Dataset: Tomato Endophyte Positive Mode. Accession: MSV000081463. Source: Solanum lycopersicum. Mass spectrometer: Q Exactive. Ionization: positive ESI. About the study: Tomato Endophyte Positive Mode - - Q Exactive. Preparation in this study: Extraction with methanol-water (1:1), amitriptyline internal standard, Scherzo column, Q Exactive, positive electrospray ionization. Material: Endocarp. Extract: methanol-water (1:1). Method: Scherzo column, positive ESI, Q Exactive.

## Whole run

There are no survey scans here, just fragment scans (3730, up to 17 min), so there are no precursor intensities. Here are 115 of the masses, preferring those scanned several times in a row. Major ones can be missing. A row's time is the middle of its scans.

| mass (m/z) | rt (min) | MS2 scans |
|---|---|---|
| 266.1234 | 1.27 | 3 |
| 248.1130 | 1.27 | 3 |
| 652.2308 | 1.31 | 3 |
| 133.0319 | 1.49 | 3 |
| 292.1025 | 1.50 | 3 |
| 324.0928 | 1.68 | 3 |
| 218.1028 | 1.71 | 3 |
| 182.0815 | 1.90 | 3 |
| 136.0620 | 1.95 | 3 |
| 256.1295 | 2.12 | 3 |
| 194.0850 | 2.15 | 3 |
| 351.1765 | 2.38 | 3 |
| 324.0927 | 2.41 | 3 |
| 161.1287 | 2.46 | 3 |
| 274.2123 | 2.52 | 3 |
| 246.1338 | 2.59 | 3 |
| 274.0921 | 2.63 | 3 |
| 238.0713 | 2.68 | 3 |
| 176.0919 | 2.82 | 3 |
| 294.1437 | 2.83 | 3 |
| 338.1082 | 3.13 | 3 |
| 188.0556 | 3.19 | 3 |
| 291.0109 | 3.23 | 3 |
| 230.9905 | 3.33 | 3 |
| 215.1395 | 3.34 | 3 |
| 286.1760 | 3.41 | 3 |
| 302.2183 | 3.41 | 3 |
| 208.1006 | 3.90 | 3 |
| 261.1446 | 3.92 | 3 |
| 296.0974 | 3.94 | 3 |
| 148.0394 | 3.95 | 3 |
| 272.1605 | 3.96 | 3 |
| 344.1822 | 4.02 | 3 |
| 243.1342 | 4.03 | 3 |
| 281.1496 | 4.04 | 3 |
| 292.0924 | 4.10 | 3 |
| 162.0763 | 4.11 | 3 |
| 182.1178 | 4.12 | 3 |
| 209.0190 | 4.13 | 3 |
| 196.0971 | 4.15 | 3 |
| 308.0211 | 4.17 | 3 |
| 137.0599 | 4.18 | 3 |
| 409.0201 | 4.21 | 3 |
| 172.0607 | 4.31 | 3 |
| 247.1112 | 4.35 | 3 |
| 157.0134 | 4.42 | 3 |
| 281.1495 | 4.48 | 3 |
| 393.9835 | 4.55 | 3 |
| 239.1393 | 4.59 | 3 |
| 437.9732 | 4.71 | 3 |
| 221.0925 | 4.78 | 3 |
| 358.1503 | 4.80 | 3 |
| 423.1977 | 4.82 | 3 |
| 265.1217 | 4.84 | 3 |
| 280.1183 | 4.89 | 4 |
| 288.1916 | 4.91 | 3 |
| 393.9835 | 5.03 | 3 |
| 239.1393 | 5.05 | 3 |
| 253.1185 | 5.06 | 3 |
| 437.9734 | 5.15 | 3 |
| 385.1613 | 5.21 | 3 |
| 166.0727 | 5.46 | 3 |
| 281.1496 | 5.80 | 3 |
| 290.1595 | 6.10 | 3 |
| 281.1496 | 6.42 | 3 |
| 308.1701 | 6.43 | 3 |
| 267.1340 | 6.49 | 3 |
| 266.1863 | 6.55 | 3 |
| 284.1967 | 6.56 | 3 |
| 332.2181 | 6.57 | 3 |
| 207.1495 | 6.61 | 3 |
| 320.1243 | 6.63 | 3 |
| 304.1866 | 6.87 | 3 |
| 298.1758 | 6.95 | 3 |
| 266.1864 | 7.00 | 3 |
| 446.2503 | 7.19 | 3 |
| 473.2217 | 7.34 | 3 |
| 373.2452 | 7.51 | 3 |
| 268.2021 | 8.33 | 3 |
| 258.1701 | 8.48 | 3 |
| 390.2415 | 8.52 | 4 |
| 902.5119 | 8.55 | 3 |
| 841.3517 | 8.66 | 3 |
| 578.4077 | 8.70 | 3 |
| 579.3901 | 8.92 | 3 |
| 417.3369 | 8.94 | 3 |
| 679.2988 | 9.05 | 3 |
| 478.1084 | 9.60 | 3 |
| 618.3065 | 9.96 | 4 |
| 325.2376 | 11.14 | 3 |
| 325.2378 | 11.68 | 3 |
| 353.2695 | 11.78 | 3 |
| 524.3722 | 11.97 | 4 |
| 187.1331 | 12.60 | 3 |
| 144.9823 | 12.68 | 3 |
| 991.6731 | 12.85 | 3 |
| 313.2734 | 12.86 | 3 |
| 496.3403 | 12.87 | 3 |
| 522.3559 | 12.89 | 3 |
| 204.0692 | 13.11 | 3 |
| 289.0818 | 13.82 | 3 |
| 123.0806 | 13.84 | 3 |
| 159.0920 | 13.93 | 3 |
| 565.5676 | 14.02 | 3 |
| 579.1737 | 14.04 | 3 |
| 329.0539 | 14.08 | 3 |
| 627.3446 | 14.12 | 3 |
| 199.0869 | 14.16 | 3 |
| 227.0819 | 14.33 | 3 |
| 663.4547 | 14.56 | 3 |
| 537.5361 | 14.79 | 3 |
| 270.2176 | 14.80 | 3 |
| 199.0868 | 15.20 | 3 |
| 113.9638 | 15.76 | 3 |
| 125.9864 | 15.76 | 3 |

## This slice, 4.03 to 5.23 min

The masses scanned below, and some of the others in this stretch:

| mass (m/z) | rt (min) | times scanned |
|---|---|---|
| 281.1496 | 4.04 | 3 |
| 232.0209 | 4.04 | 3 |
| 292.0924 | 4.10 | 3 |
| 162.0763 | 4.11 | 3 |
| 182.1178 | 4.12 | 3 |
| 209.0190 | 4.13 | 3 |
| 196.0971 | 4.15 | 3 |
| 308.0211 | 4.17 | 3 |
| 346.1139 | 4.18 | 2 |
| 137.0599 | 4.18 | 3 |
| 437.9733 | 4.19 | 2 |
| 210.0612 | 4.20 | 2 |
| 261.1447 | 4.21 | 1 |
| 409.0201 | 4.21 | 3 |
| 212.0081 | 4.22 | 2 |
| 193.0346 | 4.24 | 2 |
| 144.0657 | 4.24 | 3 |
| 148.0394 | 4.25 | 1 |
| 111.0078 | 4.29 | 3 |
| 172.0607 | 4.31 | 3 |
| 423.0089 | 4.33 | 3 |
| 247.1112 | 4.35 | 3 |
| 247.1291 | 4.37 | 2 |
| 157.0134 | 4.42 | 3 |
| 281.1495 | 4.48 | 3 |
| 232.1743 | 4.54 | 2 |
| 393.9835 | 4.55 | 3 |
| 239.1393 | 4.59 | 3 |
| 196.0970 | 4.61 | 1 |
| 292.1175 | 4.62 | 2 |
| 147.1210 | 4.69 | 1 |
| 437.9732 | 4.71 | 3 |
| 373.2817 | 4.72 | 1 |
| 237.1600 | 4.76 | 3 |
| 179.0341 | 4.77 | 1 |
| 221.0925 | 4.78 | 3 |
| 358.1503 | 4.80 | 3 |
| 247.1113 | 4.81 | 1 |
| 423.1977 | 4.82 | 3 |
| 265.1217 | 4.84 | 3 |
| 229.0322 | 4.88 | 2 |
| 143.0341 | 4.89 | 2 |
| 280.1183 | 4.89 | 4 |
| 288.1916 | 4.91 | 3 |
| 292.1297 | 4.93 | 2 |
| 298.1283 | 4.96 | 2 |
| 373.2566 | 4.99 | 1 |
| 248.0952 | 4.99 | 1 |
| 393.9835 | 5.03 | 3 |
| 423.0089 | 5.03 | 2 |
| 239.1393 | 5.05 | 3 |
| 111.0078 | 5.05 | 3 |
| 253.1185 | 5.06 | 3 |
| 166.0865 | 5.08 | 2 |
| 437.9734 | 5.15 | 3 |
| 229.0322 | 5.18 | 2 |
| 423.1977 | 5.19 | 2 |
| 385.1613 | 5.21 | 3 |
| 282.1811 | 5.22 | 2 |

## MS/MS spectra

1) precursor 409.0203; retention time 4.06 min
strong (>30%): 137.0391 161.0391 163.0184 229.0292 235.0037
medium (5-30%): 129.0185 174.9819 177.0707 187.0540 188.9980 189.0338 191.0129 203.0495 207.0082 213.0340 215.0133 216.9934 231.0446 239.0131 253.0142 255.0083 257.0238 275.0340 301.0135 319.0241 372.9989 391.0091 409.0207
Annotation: Likely metal adduct ion. Estimated probability 0.76.

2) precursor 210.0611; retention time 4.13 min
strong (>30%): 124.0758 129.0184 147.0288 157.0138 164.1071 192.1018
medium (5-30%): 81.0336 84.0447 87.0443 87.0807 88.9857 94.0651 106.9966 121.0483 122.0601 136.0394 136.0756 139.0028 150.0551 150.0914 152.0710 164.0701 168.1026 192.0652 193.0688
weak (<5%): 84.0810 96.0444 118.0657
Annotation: Composition C6H12NO7+; not identified further. A better scan would help confirm this.

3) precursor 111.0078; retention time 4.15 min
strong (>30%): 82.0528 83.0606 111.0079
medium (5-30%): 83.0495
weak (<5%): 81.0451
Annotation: Ion formula probably C5H3O3+. This ion alone may not settle the call.

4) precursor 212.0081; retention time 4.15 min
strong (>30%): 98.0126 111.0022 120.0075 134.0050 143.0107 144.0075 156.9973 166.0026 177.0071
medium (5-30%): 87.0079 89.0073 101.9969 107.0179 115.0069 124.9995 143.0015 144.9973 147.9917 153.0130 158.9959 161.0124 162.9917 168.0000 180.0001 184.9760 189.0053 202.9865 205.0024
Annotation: Losses from the precursor: CH2O2 to 166.0026.

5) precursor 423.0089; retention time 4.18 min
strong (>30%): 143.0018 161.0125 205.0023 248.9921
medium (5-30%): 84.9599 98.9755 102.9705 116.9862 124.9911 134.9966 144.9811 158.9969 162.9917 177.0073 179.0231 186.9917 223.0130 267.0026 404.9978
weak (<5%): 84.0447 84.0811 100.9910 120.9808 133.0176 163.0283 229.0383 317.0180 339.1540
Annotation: Likely metal adduct ion. Estimated probability 0.62.

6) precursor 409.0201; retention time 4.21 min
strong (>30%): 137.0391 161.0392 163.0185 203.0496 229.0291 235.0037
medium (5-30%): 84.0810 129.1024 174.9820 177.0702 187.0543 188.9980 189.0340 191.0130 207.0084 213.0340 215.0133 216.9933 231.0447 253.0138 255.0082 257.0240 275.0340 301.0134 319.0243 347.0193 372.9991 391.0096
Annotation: Likely metal adduct ion. Estimated probability 0.76.

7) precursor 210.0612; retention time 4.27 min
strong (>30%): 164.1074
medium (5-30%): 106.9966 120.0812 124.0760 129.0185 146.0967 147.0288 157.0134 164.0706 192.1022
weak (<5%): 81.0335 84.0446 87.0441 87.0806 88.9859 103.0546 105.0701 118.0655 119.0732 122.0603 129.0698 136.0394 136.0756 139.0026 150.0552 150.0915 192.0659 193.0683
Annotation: Composition C6H12NO7+; not identified further. A better scan would help confirm this. Some main peaks are unassigned, so the spectrum may be mixed.

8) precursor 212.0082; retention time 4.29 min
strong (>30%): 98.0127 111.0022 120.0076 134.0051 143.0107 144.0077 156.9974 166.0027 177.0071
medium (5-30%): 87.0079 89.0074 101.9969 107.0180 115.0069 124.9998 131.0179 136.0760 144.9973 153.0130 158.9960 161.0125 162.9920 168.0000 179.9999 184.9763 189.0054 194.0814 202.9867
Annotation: Losses from the precursor: CH2O2 to 166.0027.

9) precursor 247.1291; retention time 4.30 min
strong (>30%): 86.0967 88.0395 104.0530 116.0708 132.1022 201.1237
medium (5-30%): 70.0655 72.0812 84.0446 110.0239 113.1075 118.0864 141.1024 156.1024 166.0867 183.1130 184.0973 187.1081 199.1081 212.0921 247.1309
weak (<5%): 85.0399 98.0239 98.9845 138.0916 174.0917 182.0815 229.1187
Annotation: [M+H]+ of C10H18N2O5; a weak lead is Asp-Ile, CCC(C)C(NC(=O)C(N)CC(=O)O)C(=O)O or something close to it. Estimated probability 0.63. Likely class: Carboxylic acids and derivatives.
Peak formulas, by exact mass:
- 247.1309: C10H19N2O5+ (precursor)
- 229.1187: C10H17N2O4+
- 212.0921: C10H14NO4+
- 201.1237: C9H17N2O3+
- 199.1081: C9H15N2O3+
- 187.1081: C8H15N2O3+
- 184.0973: C9H14NO3+
- 183.1130: C9H15N2O2+
- 166.0867: C9H12NO2+
- 156.1024: C8H14NO2+
- 141.1024: C7H13N2O+
- 132.1022: C6H14NO2+
- 118.0864: C5H12NO2+
- 116.0708: C5H10NO2+
- 113.1075: C6H13N2+
- 110.0239: C5H4NO2+
- 88.0395: C3H6NO2+
- 86.0967: C5H12N+
- 84.0446: C4H6NO+
- 72.0812: C4H10N+
- 70.0655: C4H8N+

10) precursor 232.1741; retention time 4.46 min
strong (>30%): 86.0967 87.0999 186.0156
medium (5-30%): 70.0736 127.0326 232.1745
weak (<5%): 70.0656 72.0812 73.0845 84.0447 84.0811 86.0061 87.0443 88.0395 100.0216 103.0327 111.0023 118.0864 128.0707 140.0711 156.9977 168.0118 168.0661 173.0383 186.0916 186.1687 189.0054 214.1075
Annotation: Composition C11H23N2O3+; not identified further. What was isolated is the M+1 isotope of that ion.

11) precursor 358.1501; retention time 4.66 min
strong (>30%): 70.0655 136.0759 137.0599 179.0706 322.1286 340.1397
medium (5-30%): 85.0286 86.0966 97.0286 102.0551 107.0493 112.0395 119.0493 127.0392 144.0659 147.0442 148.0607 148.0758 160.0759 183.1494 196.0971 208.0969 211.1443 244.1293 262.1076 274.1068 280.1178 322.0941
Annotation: Composition C16H24NO8+; not identified further. Estimated probability 0.99.
Peak formulas, by exact mass:
- 340.1397: C16H22NO7+
- 322.1286: C16H20NO6+
- 280.1178: C14H18NO5+
- 274.1068: C15H16NO4+
- 262.1076: C14H16NO4+
- 208.0969: C11H14NO3+
- 196.0971: C10H14NO3+
- 179.0706: C10H11O3+
- 160.0759: C10H10NO+
- 148.0758: C9H10NO+
- 148.0607: C5H10NO4+
- 147.0442: C9H7O2+
- 144.0659: C6H10NO3+
- 137.0599: C8H9O2+
- 136.0759: C8H10NO+
- 127.0392: C6H7O3+
- 119.0493: C8H7O+
- 112.0395: C5H6NO2+
- 107.0493: C7H7O+
- 102.0551: C4H8NO2+
- 97.0286: C5H5O2+
- 86.0966: C5H12N+
- 85.0286: C4H5O2+
- 70.0655: C4H8N+

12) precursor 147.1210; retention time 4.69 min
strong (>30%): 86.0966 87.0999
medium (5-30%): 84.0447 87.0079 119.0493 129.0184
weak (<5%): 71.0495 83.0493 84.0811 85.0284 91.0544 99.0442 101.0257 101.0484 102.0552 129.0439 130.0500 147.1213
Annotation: Composition C7H16NO2+; not identified further. What was isolated is the M+1 isotope of that ion.

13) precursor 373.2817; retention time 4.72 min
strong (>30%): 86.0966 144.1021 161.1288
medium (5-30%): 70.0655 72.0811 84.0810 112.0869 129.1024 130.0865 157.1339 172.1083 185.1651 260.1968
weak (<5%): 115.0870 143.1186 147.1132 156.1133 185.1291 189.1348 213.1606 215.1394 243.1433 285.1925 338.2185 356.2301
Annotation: Ion C18H37N4O4+, likely [M+H]+ of C18H36N4O4; structure open. Estimated probability 0.75. Likely class: Polypeptides.
Peak formulas, by exact mass:
- 260.1968: C12H26N3O3+
- 213.1606: C11H21N2O2+
- 185.1651: C10H21N2O+
- 172.1083: C7H14N3O2+
- 161.1288: C7H17N2O2+
- 157.1339: C8H17N2O+
- 156.1133: C7H14N3O+
- 144.1021: C7H14NO2+
- 130.0865: C6H12NO2+
- 129.1024: C6H13N2O+
- 112.0869: C5H10N3+
- 86.0966: C5H12N+
- 84.0810: C5H10N+
- 72.0811: C4H10N+
- 70.0655: C4H8N+

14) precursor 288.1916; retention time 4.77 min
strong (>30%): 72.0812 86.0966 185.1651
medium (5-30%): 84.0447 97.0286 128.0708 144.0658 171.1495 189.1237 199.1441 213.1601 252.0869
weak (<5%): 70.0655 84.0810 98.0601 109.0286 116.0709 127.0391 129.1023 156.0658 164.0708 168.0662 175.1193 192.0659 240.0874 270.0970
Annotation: [M+H]+ of C13H25N3O4; a weak lead is Ile-Val-Gly, CCC(C)C(N)C(=O)NC(C(=O)NCC(=O)O)C(C)C or something close to it. Estimated probability 0.50. Likely class: Polypeptides.
Structure candidates for C13H25N3O4 [M+H]+, most likely first:
- Ile-Val-Gly, CCC(C)C(N)C(=O)NC(C(=O)NCC(=O)O)C(C)C, p=0.43
- Val-Ile-Gly, CCC(C)C(NC(=O)C(N)C(C)C)C(=O)NCC(=O)O, p=0.04
- none of these, p=0.53
Peak formulas, by exact mass:
- 213.1601: C11H21N2O2+
- 199.1441: C10H19N2O2+
- 189.1237: C8H17N2O3+
- 185.1651: C10H21N2O+
- 171.1495: C9H19N2O+
- 144.0658: C6H10NO3+
- 128.0708: C6H10NO2+
- 97.0286: C5H5O2+
- 86.0966: C5H12N+
- 84.0447: C4H6NO+
- 72.0812: C4H10N+

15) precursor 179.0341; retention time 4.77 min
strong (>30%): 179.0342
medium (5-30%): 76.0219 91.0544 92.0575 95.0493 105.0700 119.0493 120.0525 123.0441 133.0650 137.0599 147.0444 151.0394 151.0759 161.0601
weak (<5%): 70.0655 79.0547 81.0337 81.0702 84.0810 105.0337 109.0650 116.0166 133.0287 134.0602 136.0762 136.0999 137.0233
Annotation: Composition C9H7O4+; not identified further. Estimated probability 1.00.
Peak formulas, by exact mass:
- 179.0342: C9H7O4+ (precursor)
- 151.0394: C8H7O3+
- 137.0233: C7H5O3+
- 133.0287: C8H5O2+
- 123.0441: C7H7O2+
- 105.0337: C7H5O+
- 95.0493: C6H7O+
- 91.0544: C7H7+
- 81.0337: C5H5O+
- 79.0547: C6H7+

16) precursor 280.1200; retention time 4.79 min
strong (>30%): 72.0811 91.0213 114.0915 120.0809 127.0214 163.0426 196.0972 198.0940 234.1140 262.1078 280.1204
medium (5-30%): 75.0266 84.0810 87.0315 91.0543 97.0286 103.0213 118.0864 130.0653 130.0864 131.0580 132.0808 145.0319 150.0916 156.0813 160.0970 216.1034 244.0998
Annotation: Losses from the precursor: 2 H2O to 244.0998, CH2O2 to 234.1140, CH2O2 + H2O to 216.1034. By mass alone: 160.0970 C7H14NO3+, 156.0813 C11H10N+, 150.0916 C9H12NO+, 132.0808 C9H10N+, 130.0864 C6H12NO2+, 130.0653 C9H8N+, 120.0809 C8H10N+, 118.0864 C5H12NO2+, 114.0915 C6H12NO+, 97.0286 C5H5O2+, 91.0543 C7H7+, 84.0810 C5H10N+, 72.0811 C4H10N+.

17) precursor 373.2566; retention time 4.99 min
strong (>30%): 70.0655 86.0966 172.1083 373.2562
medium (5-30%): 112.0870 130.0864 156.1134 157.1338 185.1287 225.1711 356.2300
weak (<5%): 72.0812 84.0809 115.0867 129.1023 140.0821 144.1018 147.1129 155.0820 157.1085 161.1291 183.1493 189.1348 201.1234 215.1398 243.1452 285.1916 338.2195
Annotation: Ion formula probably C16H33N6O4+. Estimated probability 0.54.
Peak formulas, by exact mass:
- 373.2562: C16H33N6O4+ (precursor)
- 356.2300: C16H30N5O4+
- 338.2195: C16H28N5O3+
- 285.1916: C13H25N4O3+
- 225.1711: C11H21N4O+
- 215.1398: C10H19N2O3+
- 189.1348: C7H17N4O2+
- 185.1287: C9H17N2O2+
- 183.1493: C10H19N2O+
- 172.1083: C7H14N3O2+
- 157.1338: C8H17N2O+
- 156.1134: C7H14N3O+
- 130.0864: C6H12NO2+
- 115.0867: C5H11N2O+
- 112.0870: C5H10N3+
- 86.0966: C5H12N+
- 70.0655: C4H8N+

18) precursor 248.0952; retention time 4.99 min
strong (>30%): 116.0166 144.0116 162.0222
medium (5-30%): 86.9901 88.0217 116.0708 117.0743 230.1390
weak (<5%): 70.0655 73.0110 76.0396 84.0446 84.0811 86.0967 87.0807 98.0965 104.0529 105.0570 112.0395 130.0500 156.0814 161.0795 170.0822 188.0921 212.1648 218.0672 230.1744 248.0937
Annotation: Composition C10H18NO4S+; not identified further. This ion alone may not settle the call. Estimated probability 0.93.
Peak formulas, by exact mass:
- 248.0937: C10H18NO4S+ (precursor)
- 162.0222: C5H8NO3S+
- 144.0116: C5H6NO2S+
- 117.0743: C6H13S+
- 116.0708: C5H10NO2+
- 116.0166: C4H6NOS+
- 104.0529: C4H10NS+
- 88.0217: C3H6NS+
- 86.9901: C3H3OS+
- 76.0396: C2H6NO2+
- 70.0655: C4H8N+

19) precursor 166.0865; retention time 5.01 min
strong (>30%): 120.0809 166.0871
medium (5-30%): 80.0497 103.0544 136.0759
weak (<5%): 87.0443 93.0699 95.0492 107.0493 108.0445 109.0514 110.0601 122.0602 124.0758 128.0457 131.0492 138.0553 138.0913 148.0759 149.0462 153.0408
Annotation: Neutral formula C9H11NO2 ([M+H]+); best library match Phenylalanine, SMILES NC(Cc1ccccc1)C(=O)O.
Peak formulas, by exact mass:
- 166.0871: C9H12NO2+ (precursor)
- 131.0492: C9H7O+
- 120.0809: C8H10N+
- 107.0493: C7H7O+
- 103.0544: C8H7+
- 93.0699: C7H9+

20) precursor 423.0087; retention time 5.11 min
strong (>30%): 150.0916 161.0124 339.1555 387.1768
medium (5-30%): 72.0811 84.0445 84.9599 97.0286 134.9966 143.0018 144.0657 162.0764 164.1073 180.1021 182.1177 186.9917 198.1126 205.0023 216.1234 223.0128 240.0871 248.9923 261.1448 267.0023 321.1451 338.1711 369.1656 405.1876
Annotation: By mass alone: 164.1073 C10H14NO+, 150.0916 C9H12NO+, 144.0657 C6H10NO3+, 97.0286 C5H5O2+, 84.0445 C4H6NO+, 72.0811 C4H10N+.

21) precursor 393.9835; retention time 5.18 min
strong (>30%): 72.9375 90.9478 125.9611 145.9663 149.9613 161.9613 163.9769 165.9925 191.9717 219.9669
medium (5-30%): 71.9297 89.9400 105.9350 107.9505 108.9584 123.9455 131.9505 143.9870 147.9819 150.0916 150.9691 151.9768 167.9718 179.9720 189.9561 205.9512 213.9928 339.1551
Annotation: Likely inorganic or metal-containing ion. Estimated probability 0.80.

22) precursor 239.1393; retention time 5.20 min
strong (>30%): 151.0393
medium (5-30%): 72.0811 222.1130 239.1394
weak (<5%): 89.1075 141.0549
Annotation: Ion C12H19N2O3+, likely [M+H]+ of C12H18N2O3; structure open. Estimated probability 1.00.
Structure candidates for C12H18N2O3 [M+H]+, most likely first:
- COc1cc(C(=O)NCCCCN)ccc1O (in silico), p=0.21
- none of these, p=0.79
Peak formulas, by exact mass:
- 239.1394: C12H19N2O3+ (precursor)
- 222.1130: C12H16NO3+
- 151.0393: C8H7O3+
- 72.0811: C4H10N+

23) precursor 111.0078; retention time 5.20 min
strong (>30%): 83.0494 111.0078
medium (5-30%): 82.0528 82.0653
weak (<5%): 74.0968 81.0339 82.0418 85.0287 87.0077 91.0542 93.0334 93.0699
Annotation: Composition C5H3O3+; not identified further. May be an in-source fragment.

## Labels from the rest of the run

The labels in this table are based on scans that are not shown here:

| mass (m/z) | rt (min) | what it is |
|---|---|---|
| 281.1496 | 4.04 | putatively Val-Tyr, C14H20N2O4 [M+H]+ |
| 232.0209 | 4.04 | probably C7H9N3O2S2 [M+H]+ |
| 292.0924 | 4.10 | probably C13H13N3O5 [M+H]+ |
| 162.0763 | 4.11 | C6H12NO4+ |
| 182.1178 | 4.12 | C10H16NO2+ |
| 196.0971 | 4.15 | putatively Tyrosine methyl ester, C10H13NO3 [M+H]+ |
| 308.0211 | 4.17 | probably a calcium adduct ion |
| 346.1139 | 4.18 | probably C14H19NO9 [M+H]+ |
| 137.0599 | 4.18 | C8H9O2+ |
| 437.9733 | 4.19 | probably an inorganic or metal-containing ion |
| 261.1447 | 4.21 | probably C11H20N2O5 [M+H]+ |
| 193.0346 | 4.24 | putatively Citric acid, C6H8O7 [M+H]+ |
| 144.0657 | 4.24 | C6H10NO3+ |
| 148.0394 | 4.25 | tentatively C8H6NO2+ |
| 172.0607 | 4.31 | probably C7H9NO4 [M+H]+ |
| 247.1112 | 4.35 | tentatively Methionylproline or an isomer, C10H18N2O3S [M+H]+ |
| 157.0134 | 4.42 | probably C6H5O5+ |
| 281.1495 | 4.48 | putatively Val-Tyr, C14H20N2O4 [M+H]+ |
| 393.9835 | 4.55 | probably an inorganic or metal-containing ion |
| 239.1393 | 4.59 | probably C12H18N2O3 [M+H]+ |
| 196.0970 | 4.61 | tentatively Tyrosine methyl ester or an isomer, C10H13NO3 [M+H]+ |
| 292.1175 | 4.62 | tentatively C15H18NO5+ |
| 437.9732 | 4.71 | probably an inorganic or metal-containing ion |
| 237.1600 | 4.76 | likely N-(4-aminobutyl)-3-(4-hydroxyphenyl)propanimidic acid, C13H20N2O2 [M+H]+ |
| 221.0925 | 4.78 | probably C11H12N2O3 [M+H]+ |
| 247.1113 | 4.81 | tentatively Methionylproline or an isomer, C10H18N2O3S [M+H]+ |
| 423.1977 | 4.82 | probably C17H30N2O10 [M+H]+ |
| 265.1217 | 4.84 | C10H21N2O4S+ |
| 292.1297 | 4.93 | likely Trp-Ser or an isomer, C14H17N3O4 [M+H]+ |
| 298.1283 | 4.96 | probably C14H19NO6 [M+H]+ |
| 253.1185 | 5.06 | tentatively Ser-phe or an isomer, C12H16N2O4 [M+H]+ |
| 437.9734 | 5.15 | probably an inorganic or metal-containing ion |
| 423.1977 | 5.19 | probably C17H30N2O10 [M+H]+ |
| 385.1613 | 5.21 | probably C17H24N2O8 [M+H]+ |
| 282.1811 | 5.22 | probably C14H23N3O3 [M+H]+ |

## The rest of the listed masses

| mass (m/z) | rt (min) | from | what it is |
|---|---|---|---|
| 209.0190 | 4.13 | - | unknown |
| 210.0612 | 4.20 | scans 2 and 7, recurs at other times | probably C6H12NO7+ (perhaps background, or a peak's tail) |
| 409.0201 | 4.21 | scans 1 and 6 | probably a metal adduct ion |
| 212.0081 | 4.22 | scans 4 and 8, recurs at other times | unknown (perhaps background, or a peak's tail) |
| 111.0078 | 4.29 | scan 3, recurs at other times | tentatively C5H3O3+ (perhaps background, or a peak's tail) |
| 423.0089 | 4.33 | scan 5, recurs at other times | probably a metal adduct ion (perhaps background, or a peak's tail) |
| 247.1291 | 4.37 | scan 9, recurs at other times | tentatively Asp-Ile or an isomer, C10H18N2O5 [M+H]+ (perhaps background, or a peak's tail) |
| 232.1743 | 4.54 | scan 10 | perhaps an isotope peak of C11H23N2O3+ |
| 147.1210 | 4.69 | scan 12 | perhaps an isotope peak of C7H16NO2+ |
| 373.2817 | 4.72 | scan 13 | probably C18H36N4O4 [M+H]+ |
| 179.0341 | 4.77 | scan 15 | C9H7O4+ |
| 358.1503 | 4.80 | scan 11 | C16H24NO8+ |
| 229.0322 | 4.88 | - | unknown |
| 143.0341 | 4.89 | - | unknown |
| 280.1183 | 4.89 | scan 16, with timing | probably [M+H-H2O]+ of the molecule that gives 298.1283 (C14H19NO6) |
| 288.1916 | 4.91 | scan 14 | tentatively Ile-Val-Gly or an isomer, C13H25N3O4 [M+H]+ |
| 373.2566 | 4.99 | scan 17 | tentatively C16H33N6O4+ |
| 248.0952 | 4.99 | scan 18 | probably C10H18NO4S+ |
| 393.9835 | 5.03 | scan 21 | probably an inorganic or metal-containing ion |
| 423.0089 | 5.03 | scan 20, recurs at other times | unknown (perhaps background, or a peak's tail) |
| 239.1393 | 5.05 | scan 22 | probably C12H18N2O3 [M+H]+ |
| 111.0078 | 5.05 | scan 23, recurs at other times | probably C5H3O3+ (perhaps background, or a peak's tail) |
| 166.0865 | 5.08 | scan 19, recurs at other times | putatively Phenylalanine, C9H11NO2 [M+H]+ (perhaps background, or a peak's tail) |
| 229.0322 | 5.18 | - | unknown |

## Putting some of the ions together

- At 4.96 min, 2 masses probably come from one molecule, C14H19NO6: 298.1283 [M+H]+ and 280.1183 [M+H-H2O]+.